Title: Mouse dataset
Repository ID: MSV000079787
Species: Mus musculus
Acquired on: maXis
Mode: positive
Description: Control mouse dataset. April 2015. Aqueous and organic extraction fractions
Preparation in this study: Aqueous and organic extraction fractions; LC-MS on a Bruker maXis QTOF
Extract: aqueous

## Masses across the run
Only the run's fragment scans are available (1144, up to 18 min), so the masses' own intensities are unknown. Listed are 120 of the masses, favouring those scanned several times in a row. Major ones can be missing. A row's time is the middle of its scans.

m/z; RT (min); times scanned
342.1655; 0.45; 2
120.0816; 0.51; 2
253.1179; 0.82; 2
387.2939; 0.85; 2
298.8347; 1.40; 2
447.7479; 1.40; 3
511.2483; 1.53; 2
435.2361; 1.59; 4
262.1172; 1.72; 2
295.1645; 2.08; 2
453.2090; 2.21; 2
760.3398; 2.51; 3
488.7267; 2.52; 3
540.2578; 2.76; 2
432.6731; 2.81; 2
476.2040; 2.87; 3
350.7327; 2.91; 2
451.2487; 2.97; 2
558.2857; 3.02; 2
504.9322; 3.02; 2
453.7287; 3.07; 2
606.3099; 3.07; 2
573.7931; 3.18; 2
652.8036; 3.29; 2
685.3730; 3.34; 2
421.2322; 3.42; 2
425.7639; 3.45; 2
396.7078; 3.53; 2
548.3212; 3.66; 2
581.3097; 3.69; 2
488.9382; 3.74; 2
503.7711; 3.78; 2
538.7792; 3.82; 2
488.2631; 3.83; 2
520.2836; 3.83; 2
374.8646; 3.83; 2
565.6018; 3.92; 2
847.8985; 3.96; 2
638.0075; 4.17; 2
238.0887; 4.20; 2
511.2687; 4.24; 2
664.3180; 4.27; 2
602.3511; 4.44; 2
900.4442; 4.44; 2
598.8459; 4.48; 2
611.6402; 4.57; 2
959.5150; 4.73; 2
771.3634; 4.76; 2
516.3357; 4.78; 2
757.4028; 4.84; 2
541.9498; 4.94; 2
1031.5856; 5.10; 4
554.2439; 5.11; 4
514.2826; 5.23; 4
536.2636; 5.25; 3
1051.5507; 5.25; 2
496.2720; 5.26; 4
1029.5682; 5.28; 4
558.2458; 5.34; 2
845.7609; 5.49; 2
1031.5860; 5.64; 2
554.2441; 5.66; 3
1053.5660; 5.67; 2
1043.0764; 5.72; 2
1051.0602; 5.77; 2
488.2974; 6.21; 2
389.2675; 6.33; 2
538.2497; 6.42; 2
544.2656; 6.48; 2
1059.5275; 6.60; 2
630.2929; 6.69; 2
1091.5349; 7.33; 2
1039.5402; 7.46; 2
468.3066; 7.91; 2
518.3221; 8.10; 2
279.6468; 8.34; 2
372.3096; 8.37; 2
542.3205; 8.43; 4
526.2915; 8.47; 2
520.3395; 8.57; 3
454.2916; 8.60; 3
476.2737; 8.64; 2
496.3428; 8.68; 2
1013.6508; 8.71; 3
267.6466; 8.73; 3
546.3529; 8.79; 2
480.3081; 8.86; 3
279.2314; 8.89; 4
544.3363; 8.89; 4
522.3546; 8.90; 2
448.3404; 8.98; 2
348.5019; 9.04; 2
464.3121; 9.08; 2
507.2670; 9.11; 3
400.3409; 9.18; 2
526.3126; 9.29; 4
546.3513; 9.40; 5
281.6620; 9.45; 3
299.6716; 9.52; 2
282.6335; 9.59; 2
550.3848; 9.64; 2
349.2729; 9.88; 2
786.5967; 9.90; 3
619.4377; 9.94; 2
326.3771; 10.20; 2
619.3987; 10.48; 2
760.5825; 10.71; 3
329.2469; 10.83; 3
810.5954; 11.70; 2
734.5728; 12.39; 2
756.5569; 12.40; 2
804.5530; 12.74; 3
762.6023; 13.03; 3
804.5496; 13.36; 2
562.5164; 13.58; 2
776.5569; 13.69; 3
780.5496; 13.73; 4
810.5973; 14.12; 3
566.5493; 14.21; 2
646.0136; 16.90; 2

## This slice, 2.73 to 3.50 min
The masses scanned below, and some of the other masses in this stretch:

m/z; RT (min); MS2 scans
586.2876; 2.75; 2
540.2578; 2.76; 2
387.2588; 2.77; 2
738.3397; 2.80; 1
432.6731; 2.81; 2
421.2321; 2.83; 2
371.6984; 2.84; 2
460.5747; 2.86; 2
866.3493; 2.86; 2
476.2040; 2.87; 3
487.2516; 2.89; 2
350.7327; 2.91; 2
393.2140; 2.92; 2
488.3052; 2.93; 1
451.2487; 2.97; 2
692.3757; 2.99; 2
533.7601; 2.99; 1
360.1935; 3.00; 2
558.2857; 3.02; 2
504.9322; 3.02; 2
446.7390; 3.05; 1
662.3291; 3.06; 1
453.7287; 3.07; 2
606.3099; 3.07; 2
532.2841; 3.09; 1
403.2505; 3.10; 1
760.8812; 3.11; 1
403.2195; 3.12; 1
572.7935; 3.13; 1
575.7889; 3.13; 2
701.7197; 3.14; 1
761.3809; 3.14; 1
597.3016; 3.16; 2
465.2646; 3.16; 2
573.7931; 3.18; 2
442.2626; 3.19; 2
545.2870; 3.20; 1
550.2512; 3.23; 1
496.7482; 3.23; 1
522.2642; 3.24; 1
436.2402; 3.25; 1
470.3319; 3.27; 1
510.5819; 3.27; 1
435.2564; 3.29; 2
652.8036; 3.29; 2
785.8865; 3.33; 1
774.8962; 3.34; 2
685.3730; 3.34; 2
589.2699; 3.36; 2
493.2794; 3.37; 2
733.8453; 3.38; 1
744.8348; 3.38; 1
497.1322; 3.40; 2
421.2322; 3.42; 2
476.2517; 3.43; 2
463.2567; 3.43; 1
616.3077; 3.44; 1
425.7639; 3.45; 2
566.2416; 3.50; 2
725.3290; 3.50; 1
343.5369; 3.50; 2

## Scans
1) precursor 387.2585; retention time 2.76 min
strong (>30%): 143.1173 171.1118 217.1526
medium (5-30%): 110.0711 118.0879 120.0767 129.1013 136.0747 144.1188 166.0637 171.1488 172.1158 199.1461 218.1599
Likely formula C18H34N4O5 ([M+H]+, ion C18H35N4O5+). Confidence 0.96. Class: Polypeptides.
Assigned peaks:
110.0711 C5H8N3+
136.0747 C8H10NO+
143.1173 C7H15N2O+
166.0637 C12H8N+
171.1118 C8H15N2O2+
171.1488 C9H19N2O+
199.1461 C15H19+
217.1526 C10H21N2O3+
Candidates for C18H34N4O5 [M+H]+, with the chance of each:
CC(N)C(=O)NC(C(=O)NC(C(=O)NC(C(=O)O)C(C)C)C(C)C)C(C)C (in silico) (0.16)
something else (0.84)

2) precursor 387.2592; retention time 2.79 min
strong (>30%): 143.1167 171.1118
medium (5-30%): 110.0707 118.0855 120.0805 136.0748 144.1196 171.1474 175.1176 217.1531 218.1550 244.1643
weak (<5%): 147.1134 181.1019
Likely formula C18H34N4O5 ([M+H]+, ion C18H35N4O5+). Confidence 0.96.
Assigned peaks:
110.0707 C5H8N3+
118.0855 C5H12NO2+
136.0748 C8H10NO+
143.1167 C7H15N2O+
147.1134 C6H15N2O2+
171.1118 C8H15N2O2+
171.1474 C9H19N2O+
175.1176 C6H15N4O2+
181.1019 C14H13+
217.1531 C10H21N2O3+
244.1643 C11H22N3O3+
Candidates for C18H34N4O5 [M+H]+, with the chance of each:
CC(N)C(=O)NC(C(=O)NC(C(=O)NC(C(=O)O)C(C)C)C(C)C)C(C)C (in silico) (0.16)
something else (0.84)

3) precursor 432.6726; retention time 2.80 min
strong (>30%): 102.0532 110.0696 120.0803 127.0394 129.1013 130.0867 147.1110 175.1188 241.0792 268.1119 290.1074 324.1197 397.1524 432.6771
Small ions: 147.1110 C6H15N2O2+, 130.0867 C6H12NO2+, 102.0532 C4H8NO2+.

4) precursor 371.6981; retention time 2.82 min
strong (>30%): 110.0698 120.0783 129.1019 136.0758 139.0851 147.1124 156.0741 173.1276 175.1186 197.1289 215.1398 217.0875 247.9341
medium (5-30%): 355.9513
Unassigned.

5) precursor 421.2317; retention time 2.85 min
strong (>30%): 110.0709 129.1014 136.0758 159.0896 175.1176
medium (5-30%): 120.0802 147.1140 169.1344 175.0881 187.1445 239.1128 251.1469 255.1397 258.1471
Small ions: 169.1344 C9H17N2O+.

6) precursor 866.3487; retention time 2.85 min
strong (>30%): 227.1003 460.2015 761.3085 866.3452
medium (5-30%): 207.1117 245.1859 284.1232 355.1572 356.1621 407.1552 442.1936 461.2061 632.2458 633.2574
Tentative composition C36H52N9O16+. Confidence 0.68.
Assigned peaks:
207.1117 C11H15N2O2+
245.1859 C12H25N2O3+
761.3085 C33H45N8O13+
Candidates for C36H51N9O16 [M+H]+, with the chance of each:
CC(NC(=O)CNC(=O)C(CCC(=O)O)NC(=O)C1CCCN1C(=O)C(CC(=O)O)NC(=O)CNC(=O)C(C)NC(=O)C(N)Cc1ccc(O)cc1)C(=O)NC(CO)C(=O)O (in silico) (0.12)
something else (0.88)

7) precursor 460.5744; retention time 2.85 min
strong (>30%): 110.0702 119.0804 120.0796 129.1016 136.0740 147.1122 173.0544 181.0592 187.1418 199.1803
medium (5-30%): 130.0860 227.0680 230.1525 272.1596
Small ions: 119.0804 C4H11N2O2+.

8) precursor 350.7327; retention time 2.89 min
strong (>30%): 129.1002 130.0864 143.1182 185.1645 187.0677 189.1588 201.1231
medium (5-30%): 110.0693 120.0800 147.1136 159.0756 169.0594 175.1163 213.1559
Small ions: 143.1182 C7H15N2O+.

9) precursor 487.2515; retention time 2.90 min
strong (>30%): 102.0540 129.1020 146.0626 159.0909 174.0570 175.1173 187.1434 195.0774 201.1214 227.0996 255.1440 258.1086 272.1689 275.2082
Small ions: 102.0540 C4H8NO2+.

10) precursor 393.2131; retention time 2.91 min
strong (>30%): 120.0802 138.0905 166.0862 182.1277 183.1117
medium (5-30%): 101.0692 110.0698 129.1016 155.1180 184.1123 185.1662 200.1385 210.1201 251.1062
Likely formula C19H28N4O5 ([M+H]+, ion C19H29N4O5+). Confidence 0.85.
Assigned peaks:
101.0692 C4H9N2O+
110.0698 C5H8N3+
138.0905 C8H12NO+
155.1180 C8H15N2O+
166.0862 C9H12NO2+
182.1277 C9H16N3O+
183.1117 C9H15N2O2+
200.1385 C9H18N3O2+
251.1062 C17H15O2+
Candidates for C19H28N4O5 [M+H]+, with the chance of each:
Gln-Val-Phe, CC(C)C(NC(=O)C(N)CCC(N)=O)C(=O)NC(Cc1ccccc1)C(=O)O (0.23)
something else (0.77)

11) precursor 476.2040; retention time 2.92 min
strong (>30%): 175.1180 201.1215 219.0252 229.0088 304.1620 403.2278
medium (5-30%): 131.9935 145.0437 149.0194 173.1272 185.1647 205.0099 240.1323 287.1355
Not annotated.

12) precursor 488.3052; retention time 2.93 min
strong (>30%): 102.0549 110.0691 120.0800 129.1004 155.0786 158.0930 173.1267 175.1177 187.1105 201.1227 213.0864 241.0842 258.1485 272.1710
Small ions: 102.0549 C4H8NO2+.

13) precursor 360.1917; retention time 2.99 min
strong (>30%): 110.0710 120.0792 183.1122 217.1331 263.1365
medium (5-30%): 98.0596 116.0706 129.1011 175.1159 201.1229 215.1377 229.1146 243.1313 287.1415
Tentative composition C16H30N3O4S+. The call may need more than this one scan. Confidence 0.58.
Assigned peaks:
98.0596 C5H8NO+
110.0710 C5H8N3+
116.0706 C5H10NO2+
175.1159 C9H19OS+
183.1122 C9H15N2O2+
201.1229 C9H17N2O3+
215.1377 C10H19N2O3+
217.1331 C13H17N2O+
243.1313 C11H19N2O4+
263.1365 C14H19N2O3+
287.1415 C13H23N2O3S+ loss of C3H7NO

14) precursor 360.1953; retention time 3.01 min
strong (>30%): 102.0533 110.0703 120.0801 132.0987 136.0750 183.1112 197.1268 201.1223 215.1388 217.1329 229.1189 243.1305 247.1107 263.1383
Small ions: 102.0533 C4H8NO2+.

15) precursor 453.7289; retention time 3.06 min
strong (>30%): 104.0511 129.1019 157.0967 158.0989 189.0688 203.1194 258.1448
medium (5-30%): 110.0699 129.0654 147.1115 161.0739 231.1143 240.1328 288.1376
Small ions: 147.1115 C6H15N2O2+.

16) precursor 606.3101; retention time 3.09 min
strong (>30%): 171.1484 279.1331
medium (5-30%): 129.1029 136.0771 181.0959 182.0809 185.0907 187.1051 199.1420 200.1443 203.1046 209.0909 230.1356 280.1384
Likely formula C29H43N5O9 ([M+H]+, ion C29H44N5O9+). A better scan would help confirm this. Confidence 0.81.
Assigned peaks:
171.1484 C9H19N2O+
181.0959 C9H13N2O2+
182.0809 C9H12NO3+
185.0907 C8H13N2O3+
209.0909 C10H13N2O3+
279.1331 C14H19N2O4+
Candidates for C29H43N5O9 [M+H]+, with the chance of each:
CC(C)C(N)C(=O)NC(C(=O)NC(CCC(=O)O)C(=O)N1CCCC1C(=O)NC(Cc1ccc(O)cc1)C(=O)O)C(C)C (in silico) (0.12)
CC(C)CC(NC(=O)C(C)(C)N)C(=O)NC(CCC(=O)O)C(=O)N1CCCC1C(=O)NC(Cc1ccc(O)cc1)C(=O)O (in silico) (0.03)
something else (0.85)

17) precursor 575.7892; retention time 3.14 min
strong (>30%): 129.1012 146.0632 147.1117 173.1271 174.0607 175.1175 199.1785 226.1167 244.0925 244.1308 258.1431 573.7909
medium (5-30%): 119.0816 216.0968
Small ions: 147.1117 C6H15N2O2+.

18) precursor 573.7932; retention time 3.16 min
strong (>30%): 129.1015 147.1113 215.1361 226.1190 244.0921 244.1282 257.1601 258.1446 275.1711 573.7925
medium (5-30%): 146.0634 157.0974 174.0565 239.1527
Small ions: 147.1113 C6H15N2O2+.

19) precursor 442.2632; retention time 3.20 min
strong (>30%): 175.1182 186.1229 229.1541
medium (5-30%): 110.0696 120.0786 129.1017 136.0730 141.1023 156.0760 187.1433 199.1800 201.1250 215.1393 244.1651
Likely formula C20H35N5O6 ([M+H]+, ion C20H36N5O6+). A better scan would help confirm this. Confidence 0.83.
Assigned peaks:
110.0696 C5H8N3+
141.1023 C7H13N2O+
156.0760 C6H10N3O2+
175.1182 C6H15N4O2+
186.1229 C8H16N3O2+
187.1433 C9H19N2O2+
199.1800 C11H23N2O+
215.1393 C10H19N2O3+
229.1541 C11H21N2O3+
244.1651 C11H22N3O3+
Candidates for C20H35N5O6 [M+H]+, with the chance of each:
CCC(C)C(NC(=O)C1CCCN1C(=O)C(NC(=O)C(N)CC(N)=O)C(C)C)C(=O)O (in silico) (0.09)
CC(C)CC(NC(=O)C1CCCN1C(=O)C(NC(=O)C(N)CC(N)=O)C(C)C)C(=O)O (in silico) (0.06)
something else (0.85)

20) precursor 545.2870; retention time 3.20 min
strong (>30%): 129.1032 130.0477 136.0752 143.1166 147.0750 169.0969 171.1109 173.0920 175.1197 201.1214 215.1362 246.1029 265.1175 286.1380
Small ions: 147.0750 C5H11N2O3+.

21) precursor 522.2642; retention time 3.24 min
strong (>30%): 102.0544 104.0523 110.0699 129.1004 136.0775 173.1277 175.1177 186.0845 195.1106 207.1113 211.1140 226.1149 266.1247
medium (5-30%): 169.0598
Small ions: 102.0544 C4H8NO2+.

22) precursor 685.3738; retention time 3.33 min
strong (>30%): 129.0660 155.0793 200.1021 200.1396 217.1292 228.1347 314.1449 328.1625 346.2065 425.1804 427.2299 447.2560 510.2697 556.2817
No annotation.

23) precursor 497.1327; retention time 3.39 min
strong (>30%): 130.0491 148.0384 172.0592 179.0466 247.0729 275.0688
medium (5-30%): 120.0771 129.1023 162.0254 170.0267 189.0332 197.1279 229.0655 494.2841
Tentative composition C20H25N4O9S+. Confidence 0.65.
Assigned peaks:
130.0491 C5H8NO3+
148.0384 C8H6NO2+
170.0267 C7H8NO2S+
172.0592 C7H10NO4+
179.0466 C5H11N2O3S+
197.1279 C10H17N2O2+

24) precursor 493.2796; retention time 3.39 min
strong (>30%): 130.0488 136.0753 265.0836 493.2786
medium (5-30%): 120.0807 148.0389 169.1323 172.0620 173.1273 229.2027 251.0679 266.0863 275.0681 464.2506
Likely formula C28H36N4O4 ([M+H]+, ion C28H37N4O4+). A better scan would help confirm this. Confidence 0.87.
Assigned peaks:
130.0488 C5H8NO3+
136.0753 C8H10NO+
148.0389 C8H6NO2+
169.1323 C9H17N2O+
173.1273 C8H17N2O2+
275.0681 C18H11O3+
464.2506 C27H34N3O4+ loss of CH3N
493.2786 C28H37N4O4+ (precursor)
Candidates for C28H36N4O4 [M+H]+, with the chance of each:
O=C1C2c3cc(ccc3OC2c2ccc(O)cc2)C2CC(O)=NCCCN1CCCCNCCCN2 (0.22)
O=C1CC2NCCCNCCCCN(CCCN1)C(=O)C=Cc1ccc(O)c(c1)Oc1ccc2cc1 (0.12)
O=C1CC2NCCCNCCCCN(CCCN1)C(=O)C1c3c(cccc32)OC1c1ccc(O)cc1 (0.12)
something else (0.54)

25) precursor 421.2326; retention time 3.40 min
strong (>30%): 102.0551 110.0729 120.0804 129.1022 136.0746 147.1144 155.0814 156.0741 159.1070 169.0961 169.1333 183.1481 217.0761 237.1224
Small ions: 102.0551 C4H8NO2+.

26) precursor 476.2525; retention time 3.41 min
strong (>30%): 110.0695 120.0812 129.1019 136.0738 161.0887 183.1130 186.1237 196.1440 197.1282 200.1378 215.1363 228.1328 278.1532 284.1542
Elutes with scan 24, and together they fit one molecule, C28H36N4O4, as [M+H]+ there and [M+H-NH3]+ here. Without that clue: Candidate ion formulas, none certain: C28H34N3O4+, score 0.29.

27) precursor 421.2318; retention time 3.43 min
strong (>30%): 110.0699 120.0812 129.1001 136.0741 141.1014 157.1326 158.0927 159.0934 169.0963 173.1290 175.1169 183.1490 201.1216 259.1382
No confident match or formula.

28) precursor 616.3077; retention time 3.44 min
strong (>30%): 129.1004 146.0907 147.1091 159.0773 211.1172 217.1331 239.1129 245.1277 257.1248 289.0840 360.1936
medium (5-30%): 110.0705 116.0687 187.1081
Small ions: 146.0907 C5H12N3O2+.

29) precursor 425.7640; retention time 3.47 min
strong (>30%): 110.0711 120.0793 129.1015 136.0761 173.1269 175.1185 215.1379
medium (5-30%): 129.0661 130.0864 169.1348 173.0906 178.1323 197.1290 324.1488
Small ions: 136.0761 C8H10NO+.

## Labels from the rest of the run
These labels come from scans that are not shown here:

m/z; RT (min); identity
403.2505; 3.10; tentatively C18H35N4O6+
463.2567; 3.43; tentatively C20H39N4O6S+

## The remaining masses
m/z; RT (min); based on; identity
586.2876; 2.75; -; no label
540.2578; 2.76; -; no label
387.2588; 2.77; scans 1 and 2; probably C18H34N4O5 [M+H]+
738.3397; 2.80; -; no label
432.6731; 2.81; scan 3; no label
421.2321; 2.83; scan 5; no label
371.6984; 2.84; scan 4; no label
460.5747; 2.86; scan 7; no label
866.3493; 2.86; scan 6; tentatively C36H52N9O16+
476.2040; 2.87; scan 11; no label
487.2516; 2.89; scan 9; no label
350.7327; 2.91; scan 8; no label
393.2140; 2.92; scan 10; probably C19H28N4O5 [M+H]+
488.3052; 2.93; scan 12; no label
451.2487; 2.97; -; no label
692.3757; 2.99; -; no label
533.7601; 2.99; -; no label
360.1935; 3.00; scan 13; tentatively C16H30N3O4S+
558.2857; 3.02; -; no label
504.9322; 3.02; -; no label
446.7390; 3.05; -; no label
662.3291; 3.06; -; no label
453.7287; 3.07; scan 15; no label
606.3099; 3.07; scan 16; probably C29H43N5O9 [M+H]+
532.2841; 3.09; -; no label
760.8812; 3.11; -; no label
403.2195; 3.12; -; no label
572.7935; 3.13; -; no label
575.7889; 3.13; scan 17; no label
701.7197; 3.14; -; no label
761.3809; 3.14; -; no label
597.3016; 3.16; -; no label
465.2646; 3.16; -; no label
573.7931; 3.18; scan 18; no label
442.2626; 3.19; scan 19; probably C20H35N5O6 [M+H]+
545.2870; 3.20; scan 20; no label
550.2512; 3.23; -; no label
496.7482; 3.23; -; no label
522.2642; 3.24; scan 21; no label
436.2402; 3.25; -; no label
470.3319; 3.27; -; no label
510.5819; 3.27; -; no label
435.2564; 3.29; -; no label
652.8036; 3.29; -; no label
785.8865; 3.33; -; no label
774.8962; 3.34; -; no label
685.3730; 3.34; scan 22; no label
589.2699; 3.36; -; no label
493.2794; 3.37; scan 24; probably C28H36N4O4 [M+H]+
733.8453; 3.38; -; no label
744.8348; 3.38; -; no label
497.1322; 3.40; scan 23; tentatively C20H25N4O9S+
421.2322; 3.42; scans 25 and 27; no label
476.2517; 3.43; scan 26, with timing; probably [M+H-NH3]+ of the molecule that gives 493.2794 (C28H36N4O4)
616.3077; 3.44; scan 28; no label
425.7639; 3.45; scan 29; no label
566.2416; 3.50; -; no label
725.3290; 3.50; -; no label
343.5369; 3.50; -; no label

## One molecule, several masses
- At 3.37 min, 2 masses probably come from one molecule, C28H36N4O4: 493.2794 [M+H]+ and 476.2517 [M+H-NH3]+.